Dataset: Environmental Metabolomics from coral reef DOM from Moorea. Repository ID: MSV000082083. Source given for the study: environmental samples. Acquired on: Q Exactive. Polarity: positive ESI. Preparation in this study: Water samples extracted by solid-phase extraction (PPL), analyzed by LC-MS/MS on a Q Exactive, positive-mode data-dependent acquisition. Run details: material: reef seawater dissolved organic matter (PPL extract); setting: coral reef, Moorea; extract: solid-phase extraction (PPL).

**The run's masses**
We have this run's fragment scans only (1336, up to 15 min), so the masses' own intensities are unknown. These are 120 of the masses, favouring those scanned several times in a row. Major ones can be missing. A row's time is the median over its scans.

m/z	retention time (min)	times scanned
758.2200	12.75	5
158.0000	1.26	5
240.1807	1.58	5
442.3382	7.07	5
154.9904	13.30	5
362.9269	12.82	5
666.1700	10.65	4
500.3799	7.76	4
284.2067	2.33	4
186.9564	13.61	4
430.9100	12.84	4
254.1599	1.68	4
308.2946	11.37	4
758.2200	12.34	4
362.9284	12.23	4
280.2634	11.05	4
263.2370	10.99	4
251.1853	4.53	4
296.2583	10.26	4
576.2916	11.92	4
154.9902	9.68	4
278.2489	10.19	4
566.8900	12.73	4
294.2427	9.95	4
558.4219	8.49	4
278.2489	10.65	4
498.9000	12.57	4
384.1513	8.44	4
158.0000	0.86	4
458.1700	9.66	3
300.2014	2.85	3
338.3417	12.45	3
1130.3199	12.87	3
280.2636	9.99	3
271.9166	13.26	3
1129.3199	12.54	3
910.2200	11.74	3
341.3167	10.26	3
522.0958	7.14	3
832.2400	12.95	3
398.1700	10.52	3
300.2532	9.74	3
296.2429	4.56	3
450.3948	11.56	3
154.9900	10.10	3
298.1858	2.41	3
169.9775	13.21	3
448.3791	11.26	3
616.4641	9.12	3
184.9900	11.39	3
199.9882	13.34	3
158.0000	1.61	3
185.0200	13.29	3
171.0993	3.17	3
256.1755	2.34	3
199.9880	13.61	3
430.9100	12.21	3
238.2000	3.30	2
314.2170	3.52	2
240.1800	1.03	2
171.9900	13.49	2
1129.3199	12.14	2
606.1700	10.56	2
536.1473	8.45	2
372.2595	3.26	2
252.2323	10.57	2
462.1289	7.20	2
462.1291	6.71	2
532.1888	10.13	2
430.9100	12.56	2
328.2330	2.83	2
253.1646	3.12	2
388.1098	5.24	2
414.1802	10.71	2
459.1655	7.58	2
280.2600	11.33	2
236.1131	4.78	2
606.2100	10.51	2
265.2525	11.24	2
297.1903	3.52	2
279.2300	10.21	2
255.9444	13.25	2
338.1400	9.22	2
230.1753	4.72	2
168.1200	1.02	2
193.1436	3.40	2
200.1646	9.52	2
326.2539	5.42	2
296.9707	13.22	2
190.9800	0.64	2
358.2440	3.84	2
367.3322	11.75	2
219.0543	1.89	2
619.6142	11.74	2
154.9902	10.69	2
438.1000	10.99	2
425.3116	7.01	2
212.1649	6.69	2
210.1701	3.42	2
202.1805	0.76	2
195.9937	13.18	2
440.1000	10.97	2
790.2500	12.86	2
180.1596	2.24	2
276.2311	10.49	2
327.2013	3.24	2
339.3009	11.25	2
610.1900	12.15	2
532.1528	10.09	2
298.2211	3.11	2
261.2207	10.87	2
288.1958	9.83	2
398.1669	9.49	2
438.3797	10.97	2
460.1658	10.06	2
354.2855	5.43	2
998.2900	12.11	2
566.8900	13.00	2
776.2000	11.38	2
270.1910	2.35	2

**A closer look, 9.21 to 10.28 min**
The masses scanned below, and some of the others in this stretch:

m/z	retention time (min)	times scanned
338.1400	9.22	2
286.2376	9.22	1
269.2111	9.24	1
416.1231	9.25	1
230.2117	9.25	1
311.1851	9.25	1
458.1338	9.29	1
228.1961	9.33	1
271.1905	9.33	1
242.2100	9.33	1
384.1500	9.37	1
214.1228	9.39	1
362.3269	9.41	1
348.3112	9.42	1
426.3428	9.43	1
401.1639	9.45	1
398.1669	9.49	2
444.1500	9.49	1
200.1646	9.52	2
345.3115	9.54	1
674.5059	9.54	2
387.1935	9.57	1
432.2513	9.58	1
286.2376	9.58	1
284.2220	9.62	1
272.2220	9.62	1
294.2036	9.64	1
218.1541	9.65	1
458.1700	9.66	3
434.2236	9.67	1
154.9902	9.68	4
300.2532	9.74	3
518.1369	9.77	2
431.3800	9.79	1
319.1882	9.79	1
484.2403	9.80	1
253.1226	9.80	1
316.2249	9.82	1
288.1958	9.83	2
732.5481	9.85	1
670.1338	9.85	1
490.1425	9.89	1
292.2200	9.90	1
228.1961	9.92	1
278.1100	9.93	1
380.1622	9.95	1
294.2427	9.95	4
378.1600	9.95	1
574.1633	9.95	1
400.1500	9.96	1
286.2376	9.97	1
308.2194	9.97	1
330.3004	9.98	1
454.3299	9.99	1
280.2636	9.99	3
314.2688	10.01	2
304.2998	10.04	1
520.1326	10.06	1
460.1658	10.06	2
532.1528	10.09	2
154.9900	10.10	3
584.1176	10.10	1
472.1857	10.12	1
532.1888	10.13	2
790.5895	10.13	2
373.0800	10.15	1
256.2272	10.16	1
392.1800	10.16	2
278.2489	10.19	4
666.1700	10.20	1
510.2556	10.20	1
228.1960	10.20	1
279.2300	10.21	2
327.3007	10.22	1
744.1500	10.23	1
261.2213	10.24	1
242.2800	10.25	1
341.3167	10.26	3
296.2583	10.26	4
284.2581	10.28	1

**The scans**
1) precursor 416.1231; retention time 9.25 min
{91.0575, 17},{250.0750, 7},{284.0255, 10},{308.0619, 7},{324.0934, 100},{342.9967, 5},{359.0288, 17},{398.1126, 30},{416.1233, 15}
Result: Precursor loses H2O to 398.1126. Candidate ion formulas, none certain: C14H26NO11S+ 0.13.

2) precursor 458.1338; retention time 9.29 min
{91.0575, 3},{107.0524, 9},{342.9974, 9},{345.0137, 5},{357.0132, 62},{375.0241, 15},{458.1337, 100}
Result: Candidate ion formulas, none certain: C16H28NO12S+ 0.08.

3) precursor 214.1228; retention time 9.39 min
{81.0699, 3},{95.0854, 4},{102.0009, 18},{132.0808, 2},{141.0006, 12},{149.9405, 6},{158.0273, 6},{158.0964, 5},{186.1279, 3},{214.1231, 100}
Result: Tentative composition C14H16NO+. Another ion of the same compound would help confirm this.

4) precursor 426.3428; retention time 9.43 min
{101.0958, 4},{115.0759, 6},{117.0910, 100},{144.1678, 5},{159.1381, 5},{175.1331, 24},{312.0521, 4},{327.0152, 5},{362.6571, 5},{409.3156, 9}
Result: C21H48NO7+; most likely C21H44O7 as [M+NH4]+. No structure assigned. Class: Organooxygen compounds.
Assigned peaks:
- 101.0958 C6H13O+
- 115.0759 C6H11O2+
- 117.0910 C6H13O2+
- 159.1381 C9H19O2+
- 175.1331 C9H19O3+
- 409.3156 C21H45O7+
Candidates for C21H44O7 [M+NH4]+, with the chance of each:
- 0.14 CC(O)COC(C)COC(C)COC(C)COC(C)COC(C)COC(C)C (in silico)
- 0.06 CC(C)OC(C)COC(C)COC(C)COC(C)COC(C)COC(C)CO
- 0.05 CCCOCC(C)OCC(C)OCC(C)OCC(C)OCC(C)OCC(C)O (in silico)
- 0.03 CCCOC(C)COC(C)COC(C)COC(C)COC(C)COC(C)CO (in silico)
- 0.72 none of these

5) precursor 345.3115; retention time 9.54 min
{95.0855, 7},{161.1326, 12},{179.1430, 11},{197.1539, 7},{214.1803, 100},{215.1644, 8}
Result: Tentative composition C19H41N2O3+. Another ion of the same compound would help confirm this.
Assigned peaks:
- 95.0855 C7H11+
- 161.1326 C12H17+
- 179.1430 C12H19O+
- 214.1803 C12H24NO2+
- 215.1644 C12H23O3+

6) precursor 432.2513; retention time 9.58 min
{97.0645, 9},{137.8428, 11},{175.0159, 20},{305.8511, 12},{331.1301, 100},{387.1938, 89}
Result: Precursor loses C2H7N to 387.1938. Candidate ion formulas, none certain: C21H39NO6P+ 0.36.

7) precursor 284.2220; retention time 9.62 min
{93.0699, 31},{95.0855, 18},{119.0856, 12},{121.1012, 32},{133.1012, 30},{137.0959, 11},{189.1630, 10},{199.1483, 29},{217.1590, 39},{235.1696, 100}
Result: C16H30NO3+; most likely C16H26O3 as [M+NH4]+. No structure assigned.
Assigned peaks:
- 93.0699 C7H9+
- 95.0855 C7H11+
- 119.0856 C9H11+
- 121.1012 C9H13+
- 133.1012 C10H13+
- 137.0959 C9H13O+
- 189.1630 C14H21+
- 199.1483 C15H19+
- 217.1590 C15H21O+
- 235.1696 C15H23O2+

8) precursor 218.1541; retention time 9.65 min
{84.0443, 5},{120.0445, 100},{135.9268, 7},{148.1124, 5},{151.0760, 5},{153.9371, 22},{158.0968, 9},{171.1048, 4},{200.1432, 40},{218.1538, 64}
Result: The ion is C14H20NO+.
Assigned peaks:
- 84.0443 C4H6NO+
- 120.0445 C7H6NO+
- 148.1124 C10H14N+
- 158.0968 C11H12N+
- 200.1432 C14H18N+
- 218.1538 C14H20NO+ (precursor)

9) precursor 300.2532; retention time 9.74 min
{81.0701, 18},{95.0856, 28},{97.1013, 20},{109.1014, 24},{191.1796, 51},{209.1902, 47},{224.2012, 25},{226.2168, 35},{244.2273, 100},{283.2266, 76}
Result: The ion is C17H34NO3+.
Assigned peaks:
- 81.0701 C6H9+
- 95.0856 C7H11+
- 97.1013 C7H13+
- 109.1014 C8H13+
- 191.1796 C14H23+
- 209.1902 C14H25O+
- 224.2012 C14H26NO+
- 226.2168 C14H28NO+
- 244.2273 C14H30NO2+
- 283.2266 C17H31O3+

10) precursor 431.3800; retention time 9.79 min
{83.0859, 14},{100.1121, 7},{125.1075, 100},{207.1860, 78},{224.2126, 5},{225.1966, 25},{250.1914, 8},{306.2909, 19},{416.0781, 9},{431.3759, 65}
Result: Fragments with one fitting formula: 125.1075 C7H13N2+, 100.1121 C6H14N+, 83.0859 C6H11+.

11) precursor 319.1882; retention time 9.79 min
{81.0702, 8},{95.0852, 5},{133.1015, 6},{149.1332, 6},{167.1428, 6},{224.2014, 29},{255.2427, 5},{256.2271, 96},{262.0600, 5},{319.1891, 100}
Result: Fragments with one fitting formula: 149.1332 C11H17+, 133.1015 C10H13+, 81.0702 C6H9+.

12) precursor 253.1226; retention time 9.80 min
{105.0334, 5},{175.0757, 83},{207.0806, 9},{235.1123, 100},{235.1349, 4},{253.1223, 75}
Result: C17H17O2+; most likely C17H16O2 as [M+H]+. No structure assigned.
Assigned peaks:
- 105.0334 C7H5O+
- 175.0757 C11H11O2+
- 207.0806 C15H11O+
- 235.1123 C17H15O+
- 253.1223 C17H17O2+ (precursor)

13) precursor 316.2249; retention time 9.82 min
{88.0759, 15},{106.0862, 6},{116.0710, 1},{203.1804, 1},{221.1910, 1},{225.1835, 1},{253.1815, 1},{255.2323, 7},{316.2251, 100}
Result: The ion is C18H31NNaO2+. Another ion of the same compound would help confirm this.
Assigned peaks:
- 88.0759 C4H10NO+
- 106.0862 C4H12NO2+
- 116.0710 C5H10NO2+
- 203.1804 C15H23+
- 221.1910 C15H25O+
- 225.1835 C12H26NaO2+
- 316.2251 C18H31NNaO2+ (precursor)

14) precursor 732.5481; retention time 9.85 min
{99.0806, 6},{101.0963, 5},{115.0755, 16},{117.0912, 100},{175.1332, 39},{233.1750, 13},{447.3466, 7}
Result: [M+NH4]+ of C36H74O13, probably PPG (12), CC(O)COC(C)COC(C)COC(C)COC(C)COC(C)COC(C)COC(C)COC(C)COC(C)COC(C)COC(C)CO. Class: Organooxygen compounds.
Assigned peaks:
- 99.0806 C6H11O+
- 101.0963 C6H13O+
- 115.0755 C6H11O2+
- 117.0912 C6H13O2+
- 175.1332 C9H19O3+
- 233.1750 C12H25O4+
Candidates for C36H74O13 [M+NH4]+, with the chance of each:
- 0.89 PPG (12), CC(O)COC(C)COC(C)COC(C)COC(C)COC(C)COC(C)COC(C)COC(C)COC(C)COC(C)COC(C)CO
- 0.11 none of these

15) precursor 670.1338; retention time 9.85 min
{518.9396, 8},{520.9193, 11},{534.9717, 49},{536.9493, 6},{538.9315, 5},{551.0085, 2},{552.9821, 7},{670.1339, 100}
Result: Likely inorganic or metal-containing ion.

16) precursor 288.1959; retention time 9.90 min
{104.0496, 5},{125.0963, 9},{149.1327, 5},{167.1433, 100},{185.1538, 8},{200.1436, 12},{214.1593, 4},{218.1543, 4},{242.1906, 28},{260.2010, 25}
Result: The ion is C18H26NO2+.
Assigned peaks:
- 104.0496 C7H6N+
- 125.0963 C8H13O+
- 149.1327 C11H17+
- 167.1433 C11H19O+
- 185.1538 C11H21O2+
- 200.1436 C14H18N+
- 214.1593 C15H20N+
- 218.1543 C14H20NO+
- 242.1906 C17H24N+
- 260.2010 C17H26NO+

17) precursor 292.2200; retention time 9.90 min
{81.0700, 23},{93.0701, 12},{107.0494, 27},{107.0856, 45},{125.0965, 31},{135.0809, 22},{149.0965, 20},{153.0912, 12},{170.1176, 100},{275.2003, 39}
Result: Fragments with one fitting formula: 81.0700 C6H9+.

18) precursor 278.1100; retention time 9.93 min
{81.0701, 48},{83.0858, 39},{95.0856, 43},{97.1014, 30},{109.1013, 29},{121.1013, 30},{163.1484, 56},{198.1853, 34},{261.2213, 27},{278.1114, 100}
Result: Tentative composition C12H25BrNO+.
Assigned peaks:
- 81.0701 C6H9+
- 83.0858 C6H11+
- 95.0856 C7H11+
- 97.1014 C7H13+
- 109.1013 C8H13+
- 121.1013 C9H13+
- 198.1853 C12H24NO+
- 278.1114 C12H25BrNO+ (precursor)
Candidates for C12H24BrNO [M+H]+, with the chance of each:
- 0.37 12-bromododecanamide, NC(=O)CCCCCCCCCCCBr
- 0.63 none of these

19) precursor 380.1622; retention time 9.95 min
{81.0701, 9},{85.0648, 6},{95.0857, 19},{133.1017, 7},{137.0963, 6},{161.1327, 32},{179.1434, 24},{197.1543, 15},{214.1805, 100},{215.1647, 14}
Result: Fragments with one fitting formula: 161.1327 C12H17+, 137.0963 C9H13O+, 133.1017 C10H13+, 95.0857 C7H11+, 85.0648 C5H9O+, 81.0701 C6H9+. Candidate ion formulas, none certain: C19H27NO5P+ 0.11.

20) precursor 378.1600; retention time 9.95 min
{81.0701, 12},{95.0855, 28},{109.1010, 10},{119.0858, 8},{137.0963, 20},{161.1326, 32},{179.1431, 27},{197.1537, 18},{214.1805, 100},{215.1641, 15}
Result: Tentative composition C18H30Cl2NO3+. Another ion of the same compound would help confirm this.
Assigned peaks:
- 81.0701 C6H9+
- 95.0855 C7H11+
- 109.1010 C8H13+
- 119.0858 C9H11+
- 137.0963 C9H13O+
- 161.1326 C12H17+
- 179.1431 C12H19O+
- 197.1537 C12H21O2+
- 214.1805 C12H24NO2+
- 215.1641 C12H23O3+

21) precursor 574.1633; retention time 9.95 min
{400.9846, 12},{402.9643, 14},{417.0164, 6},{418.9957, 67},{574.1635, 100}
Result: Candidate ion formulas, none certain: C20H32NO18+ 0.29.

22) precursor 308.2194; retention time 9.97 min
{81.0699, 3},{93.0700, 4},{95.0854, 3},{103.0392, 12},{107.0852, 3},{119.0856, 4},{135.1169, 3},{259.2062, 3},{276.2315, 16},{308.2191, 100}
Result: C16H31NNaO3+; most likely C16H31NO3 as [M+Na]+. No structure assigned. Another ion of the same compound would help confirm this.
Assigned peaks:
- 81.0699 C6H9+
- 93.0700 C7H9+
- 95.0854 C7H11+
- 103.0392 C4H7O3+
- 107.0852 C8H11+
- 119.0856 C9H11+
- 135.1169 C10H15+
- 308.2191 C16H31NNaO3+ (precursor)

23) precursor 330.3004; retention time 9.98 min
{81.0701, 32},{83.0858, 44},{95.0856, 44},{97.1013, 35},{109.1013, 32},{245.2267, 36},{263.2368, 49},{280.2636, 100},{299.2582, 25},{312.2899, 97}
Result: The ion is C19H40NO3+. Class: Fatty Acyls.
Assigned peaks:
- 81.0701 C6H9+
- 83.0858 C6H11+
- 95.0856 C7H11+
- 97.1013 C7H13+
- 109.1013 C8H13+
- 245.2267 C18H29+
- 263.2368 C18H31O+
- 280.2636 C18H34NO+
- 299.2582 C18H35O3+
- 312.2899 C19H38NO2+

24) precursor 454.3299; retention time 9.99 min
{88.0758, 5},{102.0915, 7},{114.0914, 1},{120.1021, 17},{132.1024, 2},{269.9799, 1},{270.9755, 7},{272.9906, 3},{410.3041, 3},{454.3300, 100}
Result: A weak lead: LPC O-14:0, C22H48NO6P, [M+H]+. This scan alone may not settle the call.
Assigned peaks:
- 88.0758 C4H10NO+
- 102.0915 C5H12NO+
- 114.0914 C6H12NO+
- 120.1021 C5H14NO2+
- 132.1024 C6H14NO2+
- 410.3041 C20H45NO5P+
- 454.3300 C22H49NO6P+ (precursor)

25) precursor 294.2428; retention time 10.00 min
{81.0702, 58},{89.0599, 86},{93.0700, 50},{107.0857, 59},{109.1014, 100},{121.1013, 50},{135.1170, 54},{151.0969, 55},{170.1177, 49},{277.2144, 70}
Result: The ion is C18H32NO2+.
Assigned peaks:
- 81.0702 C6H9+
- 93.0700 C7H9+
- 107.0857 C8H11+
- 109.1014 C8H13+
- 121.1013 C9H13+
- 135.1170 C10H15+
- 170.1177 C9H16NO2+

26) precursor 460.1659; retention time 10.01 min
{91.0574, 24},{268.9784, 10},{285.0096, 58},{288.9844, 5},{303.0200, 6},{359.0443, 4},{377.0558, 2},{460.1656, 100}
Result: Likely siloxane background ion.

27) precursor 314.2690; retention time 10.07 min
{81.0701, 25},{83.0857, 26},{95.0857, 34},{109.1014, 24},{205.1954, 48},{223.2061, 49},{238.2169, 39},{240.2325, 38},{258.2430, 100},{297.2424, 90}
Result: The ion is C18H36NO3+.
Assigned peaks:
- 81.0701 C6H9+
- 83.0857 C6H11+
- 95.0857 C7H11+
- 109.1014 C8H13+
- 205.1954 C15H25+
- 223.2061 C15H27O+
- 238.2169 C15H28NO+
- 240.2325 C15H30NO+
- 258.2430 C15H32NO2+
- 297.2424 C18H33O3+

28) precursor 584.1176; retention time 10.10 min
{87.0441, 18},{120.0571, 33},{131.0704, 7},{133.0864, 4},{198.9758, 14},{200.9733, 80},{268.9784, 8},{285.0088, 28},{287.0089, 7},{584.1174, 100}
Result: Fragments with one fitting formula: 131.0704 C6H11O3+, 87.0441 C4H7O2+.

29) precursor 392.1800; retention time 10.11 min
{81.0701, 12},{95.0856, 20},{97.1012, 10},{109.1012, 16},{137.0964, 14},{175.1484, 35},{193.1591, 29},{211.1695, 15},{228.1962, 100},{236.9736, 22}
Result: Fragments with one fitting formula: 137.0964 C9H13O+, 109.1012 C8H13+, 97.1012 C7H13+, 95.0856 C7H11+, 81.0701 C6H9+.

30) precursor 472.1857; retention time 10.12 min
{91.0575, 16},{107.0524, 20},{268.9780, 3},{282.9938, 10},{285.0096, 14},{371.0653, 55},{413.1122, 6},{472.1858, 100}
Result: Precursor loses C3H9N to 413.1122. Candidate ion formulas, none certain: C18H34NO11S+ 0.10.

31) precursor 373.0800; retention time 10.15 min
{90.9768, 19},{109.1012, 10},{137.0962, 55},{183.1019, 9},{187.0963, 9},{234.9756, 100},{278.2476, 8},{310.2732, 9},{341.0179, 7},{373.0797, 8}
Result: Fragments with one fitting formula: 137.0962 C9H13O+, 109.1012 C8H13+.

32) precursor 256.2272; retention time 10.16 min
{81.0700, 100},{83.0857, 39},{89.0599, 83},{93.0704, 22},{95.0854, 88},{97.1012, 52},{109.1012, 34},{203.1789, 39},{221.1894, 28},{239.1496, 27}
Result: C15H30NO2+; most likely C15H26O2 as [M+NH4]+. No structure assigned.
Assigned peaks:
- 81.0700 C6H9+
- 83.0857 C6H11+
- 93.0704 C7H9+
- 95.0854 C7H11+
- 97.1012 C7H13+
- 109.1012 C8H13+
- 203.1789 C15H23+
- 221.1894 C15H25O+

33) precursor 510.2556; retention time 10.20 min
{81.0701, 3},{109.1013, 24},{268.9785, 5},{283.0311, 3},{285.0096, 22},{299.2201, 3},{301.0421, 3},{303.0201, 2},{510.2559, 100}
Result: Fragments with one fitting formula: 109.1013 C8H13+, 81.0701 C6H9+.

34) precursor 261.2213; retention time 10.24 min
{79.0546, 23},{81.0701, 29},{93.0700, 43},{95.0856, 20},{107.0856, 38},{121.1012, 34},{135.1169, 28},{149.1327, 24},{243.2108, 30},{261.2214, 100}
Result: The ion is C18H29O+.
Assigned peaks:
- 79.0546 C6H7+
- 81.0701 C6H9+
- 93.0700 C7H9+
- 95.0856 C7H11+
- 107.0856 C8H11+
- 121.1012 C9H13+
- 135.1169 C10H15+
- 149.1327 C11H17+
- 243.2108 C18H27+
- 261.2214 C18H29O+ (precursor)

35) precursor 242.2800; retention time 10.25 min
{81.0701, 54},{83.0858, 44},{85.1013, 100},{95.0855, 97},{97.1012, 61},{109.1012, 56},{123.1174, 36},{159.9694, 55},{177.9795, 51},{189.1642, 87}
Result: No confident match or formula.

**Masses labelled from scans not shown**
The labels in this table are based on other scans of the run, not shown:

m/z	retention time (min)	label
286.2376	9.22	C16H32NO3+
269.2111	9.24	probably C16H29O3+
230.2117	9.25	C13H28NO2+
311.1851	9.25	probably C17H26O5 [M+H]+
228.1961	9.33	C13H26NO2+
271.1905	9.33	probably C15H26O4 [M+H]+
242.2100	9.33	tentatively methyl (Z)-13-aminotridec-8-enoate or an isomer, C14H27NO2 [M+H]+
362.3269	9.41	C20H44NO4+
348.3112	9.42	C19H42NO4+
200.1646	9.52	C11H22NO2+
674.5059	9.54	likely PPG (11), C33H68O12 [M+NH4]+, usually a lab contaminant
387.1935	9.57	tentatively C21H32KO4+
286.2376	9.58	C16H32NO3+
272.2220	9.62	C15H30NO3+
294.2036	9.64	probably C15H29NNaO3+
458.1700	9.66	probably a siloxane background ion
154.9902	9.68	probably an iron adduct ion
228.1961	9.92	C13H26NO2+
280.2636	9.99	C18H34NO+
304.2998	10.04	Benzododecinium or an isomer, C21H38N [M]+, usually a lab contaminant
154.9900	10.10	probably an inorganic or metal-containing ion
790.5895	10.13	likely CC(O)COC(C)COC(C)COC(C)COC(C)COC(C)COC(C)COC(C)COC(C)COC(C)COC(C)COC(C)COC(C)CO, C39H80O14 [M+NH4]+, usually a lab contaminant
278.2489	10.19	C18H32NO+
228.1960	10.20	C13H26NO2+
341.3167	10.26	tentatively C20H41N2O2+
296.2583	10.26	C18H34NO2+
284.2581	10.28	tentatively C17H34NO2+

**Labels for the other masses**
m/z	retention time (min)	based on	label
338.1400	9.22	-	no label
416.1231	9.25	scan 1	no label
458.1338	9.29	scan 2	no label
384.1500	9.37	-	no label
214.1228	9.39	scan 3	tentatively C14H16NO+
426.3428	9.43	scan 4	probably C21H44O7 [M+NH4]+
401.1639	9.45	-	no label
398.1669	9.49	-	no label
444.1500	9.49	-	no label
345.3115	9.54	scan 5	tentatively C19H41N2O3+
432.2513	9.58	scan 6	no label
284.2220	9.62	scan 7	probably C16H26O3 [M+NH4]+
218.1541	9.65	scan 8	C14H20NO+
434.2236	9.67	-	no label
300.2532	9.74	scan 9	C17H34NO3+
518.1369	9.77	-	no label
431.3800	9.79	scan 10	no label
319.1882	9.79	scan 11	no label
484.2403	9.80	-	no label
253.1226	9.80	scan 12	probably C17H16O2 [M+H]+
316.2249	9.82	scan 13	probably C18H31NNaO2+
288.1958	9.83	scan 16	C18H26NO2+
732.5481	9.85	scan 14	likely PPG (12), C36H74O13 [M+NH4]+, usually a lab contaminant
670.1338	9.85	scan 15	probably an inorganic or metal-containing ion
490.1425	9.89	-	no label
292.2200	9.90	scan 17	no label
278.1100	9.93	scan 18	tentatively C12H25BrNO+
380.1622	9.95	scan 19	no label
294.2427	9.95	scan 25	C18H32NO2+
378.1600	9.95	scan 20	tentatively C18H30Cl2NO3+
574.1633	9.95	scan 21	no label
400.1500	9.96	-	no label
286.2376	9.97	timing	probably [M+H]+ of the molecule that gives 308.2194 (C16H31NO3)
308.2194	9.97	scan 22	probably C16H31NO3 [M+Na]+
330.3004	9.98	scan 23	C19H40NO3+
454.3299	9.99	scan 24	tentatively LPC O-14:0, C22H48NO6P [M+H]+
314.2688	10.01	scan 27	C18H36NO3+
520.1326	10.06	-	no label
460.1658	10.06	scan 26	probably a siloxane background ion
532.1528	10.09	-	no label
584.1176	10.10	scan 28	no label
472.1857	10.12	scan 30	no label
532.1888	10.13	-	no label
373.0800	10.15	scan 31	no label
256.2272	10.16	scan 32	probably C15H26O2 [M+NH4]+
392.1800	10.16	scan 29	no label
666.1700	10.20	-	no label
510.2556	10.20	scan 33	no label
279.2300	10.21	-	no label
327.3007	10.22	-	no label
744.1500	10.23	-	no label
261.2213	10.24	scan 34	C18H29O+
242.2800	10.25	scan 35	no label

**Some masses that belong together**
- At 9.97 min, 2 masses probably come from one molecule, C16H31NO3: 308.2194 [M+Na]+ and 286.2376 [M+H]+.